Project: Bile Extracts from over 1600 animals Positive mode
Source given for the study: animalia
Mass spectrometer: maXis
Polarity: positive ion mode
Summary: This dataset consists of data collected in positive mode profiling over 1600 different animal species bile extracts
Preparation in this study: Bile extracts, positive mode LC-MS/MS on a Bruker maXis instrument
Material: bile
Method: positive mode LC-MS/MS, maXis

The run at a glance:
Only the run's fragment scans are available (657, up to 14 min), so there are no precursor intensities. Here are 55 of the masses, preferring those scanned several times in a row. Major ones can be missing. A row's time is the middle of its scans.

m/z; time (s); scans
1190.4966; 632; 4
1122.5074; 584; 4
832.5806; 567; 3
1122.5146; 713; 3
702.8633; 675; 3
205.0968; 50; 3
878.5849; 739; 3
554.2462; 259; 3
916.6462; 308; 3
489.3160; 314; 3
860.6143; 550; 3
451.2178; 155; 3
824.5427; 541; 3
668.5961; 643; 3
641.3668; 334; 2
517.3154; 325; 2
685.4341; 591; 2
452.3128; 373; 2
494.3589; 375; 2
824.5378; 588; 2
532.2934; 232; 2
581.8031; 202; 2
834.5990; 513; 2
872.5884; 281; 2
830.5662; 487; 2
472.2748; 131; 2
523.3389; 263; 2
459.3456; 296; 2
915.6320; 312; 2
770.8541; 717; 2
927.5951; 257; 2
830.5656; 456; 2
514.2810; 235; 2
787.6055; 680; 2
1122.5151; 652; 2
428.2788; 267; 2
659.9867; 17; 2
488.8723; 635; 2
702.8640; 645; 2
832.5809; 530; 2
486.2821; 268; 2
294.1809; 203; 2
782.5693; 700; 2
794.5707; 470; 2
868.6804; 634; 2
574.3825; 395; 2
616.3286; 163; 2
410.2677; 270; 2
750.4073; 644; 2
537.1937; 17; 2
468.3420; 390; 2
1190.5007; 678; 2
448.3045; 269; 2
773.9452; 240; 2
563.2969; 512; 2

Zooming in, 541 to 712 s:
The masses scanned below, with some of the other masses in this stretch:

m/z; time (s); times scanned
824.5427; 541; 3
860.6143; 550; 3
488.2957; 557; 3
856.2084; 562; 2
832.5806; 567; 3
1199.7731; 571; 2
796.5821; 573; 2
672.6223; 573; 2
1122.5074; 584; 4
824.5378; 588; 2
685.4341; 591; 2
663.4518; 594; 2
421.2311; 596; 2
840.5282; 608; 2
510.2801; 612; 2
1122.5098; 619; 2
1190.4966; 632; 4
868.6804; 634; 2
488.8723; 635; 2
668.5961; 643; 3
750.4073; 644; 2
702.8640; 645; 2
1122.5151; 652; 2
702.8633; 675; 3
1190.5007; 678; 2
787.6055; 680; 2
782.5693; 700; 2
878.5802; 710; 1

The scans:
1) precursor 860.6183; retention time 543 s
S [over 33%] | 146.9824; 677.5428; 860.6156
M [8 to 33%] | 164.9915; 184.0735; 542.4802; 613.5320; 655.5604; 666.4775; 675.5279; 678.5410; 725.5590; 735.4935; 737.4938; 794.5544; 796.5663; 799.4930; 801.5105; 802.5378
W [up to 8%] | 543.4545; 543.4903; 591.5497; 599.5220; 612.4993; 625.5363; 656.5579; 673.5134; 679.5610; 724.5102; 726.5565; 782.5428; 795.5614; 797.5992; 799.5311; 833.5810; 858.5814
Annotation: Ion formula probably C50H87NO8P+. This scan alone may not settle the call.
Fragment ions:
- 184.0735 C5H15NO4P+
- 673.5134 C38H74O7P+
- 675.5279 C38H76O7P+
- 726.5565 C45H77NO4P+
- 735.4935 C42H72O8P+
- 782.5428 C47H77NO6P+
- 794.5544 C48H77NO6P+
- 802.5378 C46H77NO8P+ (C4H10 lost)
- 860.6156 C50H87NO8P+ (precursor)

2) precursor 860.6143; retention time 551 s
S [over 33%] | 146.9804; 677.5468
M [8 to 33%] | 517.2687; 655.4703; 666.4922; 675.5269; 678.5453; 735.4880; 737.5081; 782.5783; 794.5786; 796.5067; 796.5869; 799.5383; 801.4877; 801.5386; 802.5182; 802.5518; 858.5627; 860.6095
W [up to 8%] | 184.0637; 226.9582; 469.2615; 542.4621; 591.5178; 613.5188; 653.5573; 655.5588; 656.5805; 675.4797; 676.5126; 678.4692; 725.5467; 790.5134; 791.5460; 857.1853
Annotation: Ion formula probably C50H87NO8P+. This scan alone may not settle the call.
Fragment ions:
- 517.2687 C29H42O6P+
- 613.5188 C40H69O4+
- 655.4703 C37H68O7P+
- 675.5269 C38H76O7P+
- 737.5081 C42H74O8P+
- 782.5783 C48H81NO5P+ (C2H6O3 lost)
- 794.5786 C49H81NO5P+
- 796.5869 C45H83NO8P+ (C5H4 lost)
- 801.5386 C47H78O8P+ (C3H9N lost)
- 860.6095 C50H87NO8P+ (precursor)

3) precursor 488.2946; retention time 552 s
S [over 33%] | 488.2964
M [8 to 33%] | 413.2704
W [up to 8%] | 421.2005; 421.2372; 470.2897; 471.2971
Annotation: Likely formula C26H43NO6 ([M+Na]+, ion C26H43NNaO6+).
Ranked candidates for C26H43NO6 [M+Na]+:
- CC(CCC(=O)NCC(=O)O)C1CCC2C3(O)CCC4CC(O)CCC4(C)C3CC(O)C12C (11%)
- CC(CCC(=O)NCC(=O)O)C1CCC2C3CC(O)C4CC(O)CCC4(C)C3CC(O)C12C (6%)
- CC(CCC(=O)NCC(=O)O)C1CCC2C3CC(O)C4(O)CC(O)CCC4(C)C3CCC12C (3%)
- something else (80%)
Fragment ions:
- 413.2704 C26H37O4+
- 470.2897 C26H41NNaO5+ (H2O lost)
- 488.2964 C26H43NNaO6+ (precursor)

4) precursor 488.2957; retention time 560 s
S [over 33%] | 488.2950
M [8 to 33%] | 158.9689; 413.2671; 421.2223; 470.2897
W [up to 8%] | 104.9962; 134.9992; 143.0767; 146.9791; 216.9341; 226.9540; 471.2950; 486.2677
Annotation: Ion formula probably C26H43NNaO6+. Likely class: Steroids and steroid derivatives. This scan alone may not settle the call.
Fragment ions:
- 413.2671 C24H38NaO4+ (C2H5NO2 lost)
- 470.2897 C26H41NNaO5+ (H2O lost)
- 488.2950 C26H43NNaO6+ (precursor)

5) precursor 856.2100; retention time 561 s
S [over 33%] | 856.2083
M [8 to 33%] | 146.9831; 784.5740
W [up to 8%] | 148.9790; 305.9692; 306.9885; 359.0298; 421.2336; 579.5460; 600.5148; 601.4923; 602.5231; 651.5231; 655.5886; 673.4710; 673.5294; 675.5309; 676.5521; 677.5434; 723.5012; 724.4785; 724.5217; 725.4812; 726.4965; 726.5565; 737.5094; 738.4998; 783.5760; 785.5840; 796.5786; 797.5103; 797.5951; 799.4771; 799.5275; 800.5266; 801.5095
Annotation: Ion formula probably C42H40NaO18+. What was isolated is the M+1 isotope of that ion.

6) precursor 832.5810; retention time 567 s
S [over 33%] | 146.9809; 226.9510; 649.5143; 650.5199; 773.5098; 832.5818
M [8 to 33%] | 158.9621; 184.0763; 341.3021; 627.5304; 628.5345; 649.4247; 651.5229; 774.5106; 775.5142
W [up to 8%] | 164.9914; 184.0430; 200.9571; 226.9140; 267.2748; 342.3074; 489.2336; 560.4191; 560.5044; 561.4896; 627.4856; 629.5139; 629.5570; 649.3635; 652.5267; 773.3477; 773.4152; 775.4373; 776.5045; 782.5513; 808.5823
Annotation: Ion formula probably C46H84NNaO8P+.
Fragment ions:
- 146.9809 C2H5NaO4P+
- 164.9914 C2H7NaO5P+
- 184.0763 C12H10NO+
- 341.3021 C21H41O3+
- 773.5098 C43H75NaO8P+ (C3H9N lost)
- 774.5106 C42H74NNaO8P+ (C4H10 lost)
- 832.5818 C46H84NNaO8P+ (precursor)

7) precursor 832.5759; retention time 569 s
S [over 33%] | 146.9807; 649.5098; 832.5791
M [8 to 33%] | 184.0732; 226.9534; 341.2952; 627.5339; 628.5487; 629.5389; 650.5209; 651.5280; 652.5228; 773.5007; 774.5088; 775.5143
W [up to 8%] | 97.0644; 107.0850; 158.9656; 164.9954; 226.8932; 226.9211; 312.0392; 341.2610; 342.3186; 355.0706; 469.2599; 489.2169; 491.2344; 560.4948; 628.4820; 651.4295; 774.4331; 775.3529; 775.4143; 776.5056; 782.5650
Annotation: Ion formula probably C48H83NO8P+. This scan alone may not settle the call.
Fragment ions:
- 164.9954 C4H6O5P+
- 184.0732 C5H15NO4P+
- 627.5339 C41H71O4+
- 774.5088 C44H73NO8P+ (C4H10 lost)
- 782.5650 C44H81NO8P+ (C4H2 lost)
- 832.5791 C48H83NO8P+ (precursor)

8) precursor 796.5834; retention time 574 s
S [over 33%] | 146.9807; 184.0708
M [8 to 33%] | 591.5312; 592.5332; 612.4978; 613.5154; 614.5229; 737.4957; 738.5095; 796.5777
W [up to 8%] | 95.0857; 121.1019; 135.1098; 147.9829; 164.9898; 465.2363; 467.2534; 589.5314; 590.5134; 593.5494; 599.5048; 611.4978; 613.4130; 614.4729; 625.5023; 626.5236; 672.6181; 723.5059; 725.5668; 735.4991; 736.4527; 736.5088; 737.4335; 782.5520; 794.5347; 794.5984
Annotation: Ion formula probably C45H83NO8P+. This scan alone may not settle the call.

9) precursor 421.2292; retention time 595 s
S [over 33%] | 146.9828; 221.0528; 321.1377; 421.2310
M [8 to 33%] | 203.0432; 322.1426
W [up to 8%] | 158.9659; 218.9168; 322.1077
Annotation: Ion formula C18H39NaO7P+; adduct and structure open.

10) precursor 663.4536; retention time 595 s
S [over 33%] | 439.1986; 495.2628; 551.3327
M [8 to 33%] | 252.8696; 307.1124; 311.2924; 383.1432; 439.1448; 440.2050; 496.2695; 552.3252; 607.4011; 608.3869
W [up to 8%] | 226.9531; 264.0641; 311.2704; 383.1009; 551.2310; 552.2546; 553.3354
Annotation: Likely Tris(2,4-di-tert-butylphenyl)phosphate, CC(C)(C)c1ccc(OP(=O)(Oc2ccc(C(C)(C)C)cc2C(C)(C)C)Oc2ccc(C(C)(C)C)cc2C(C)(C)C)c(C(C)(C)C)c1 (C42H63O4P, [M+H]+). Likely class: Organic phosphoric acids and derivatives.
Ranked candidates for C42H63O4P [M+H]+:
- Tris(2,4-di-tert-butylphenyl)phosphate, CC(C)(C)c1ccc(OP(=O)(Oc2ccc(C(C)(C)C)cc2C(C)(C)C)Oc2ccc(C(C)(C)C)cc2C(C)(C)C)c(C(C)(C)C)c1 (81%)
- something else (19%)
Fragment ions:
- 307.1124 C23H15O+
- 311.2704 C23H35+
- 383.1432 C22H24O4P+
- 495.2628 C30H40O4P+
- 551.3327 C34H48O4P+

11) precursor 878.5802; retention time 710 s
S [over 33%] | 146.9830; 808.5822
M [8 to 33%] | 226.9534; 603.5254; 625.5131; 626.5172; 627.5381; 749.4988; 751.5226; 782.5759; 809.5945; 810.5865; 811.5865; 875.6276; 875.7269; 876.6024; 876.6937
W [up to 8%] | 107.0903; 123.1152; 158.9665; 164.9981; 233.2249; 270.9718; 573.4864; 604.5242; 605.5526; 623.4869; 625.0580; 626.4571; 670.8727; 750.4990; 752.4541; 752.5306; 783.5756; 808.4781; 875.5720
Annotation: Ion formula probably C47H86NNaO10P+. This ion alone may not settle the call.
Fragment ions:
- 750.4990 C40H74NNaO8P+
- 752.4541 C38H68NNaO10P+

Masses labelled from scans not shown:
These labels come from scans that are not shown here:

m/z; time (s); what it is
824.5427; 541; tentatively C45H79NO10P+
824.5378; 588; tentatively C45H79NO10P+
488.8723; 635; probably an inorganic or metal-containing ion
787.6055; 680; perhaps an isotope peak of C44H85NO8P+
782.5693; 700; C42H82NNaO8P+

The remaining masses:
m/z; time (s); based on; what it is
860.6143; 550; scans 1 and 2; tentatively C50H87NO8P+
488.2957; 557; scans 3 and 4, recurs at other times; probably C26H43NO6 [M+Na]+ (perhaps background, or a peak's tail)
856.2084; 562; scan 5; perhaps an isotope peak of C42H40NaO18+
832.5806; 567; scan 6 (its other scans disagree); tentatively C46H84NNaO8P+
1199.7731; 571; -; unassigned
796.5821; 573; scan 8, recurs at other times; tentatively C45H83NO8P+ (perhaps background, or a peak's tail)
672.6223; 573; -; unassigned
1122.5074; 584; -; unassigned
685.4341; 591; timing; probably [M+Na]+ of the molecule that gives 663.4518 (likely Tris(2,4-di-tert-butylphenyl)phosphate), usually a lab contaminant
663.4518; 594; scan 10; likely Tris(2,4-di-tert-butylphenyl)phosphate, C42H63O4P [M+H]+, usually a lab contaminant
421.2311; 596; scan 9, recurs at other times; probably C18H39NaO7P+ (perhaps background, or a peak's tail)
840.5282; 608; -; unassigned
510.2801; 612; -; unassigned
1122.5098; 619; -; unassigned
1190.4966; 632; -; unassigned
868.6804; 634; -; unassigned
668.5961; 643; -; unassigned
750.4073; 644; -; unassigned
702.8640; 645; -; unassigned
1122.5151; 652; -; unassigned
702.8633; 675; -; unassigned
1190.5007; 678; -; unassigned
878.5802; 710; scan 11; tentatively C47H86NNaO10P+

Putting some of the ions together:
- At 594 s, 2 masses probably come from one molecule, likely Tris(2,4-di-tert-butylphenyl)phosphate (C42H63O4P), usually a lab contaminant: 663.4518 [M+H]+ and 685.4341 [M+Na]+.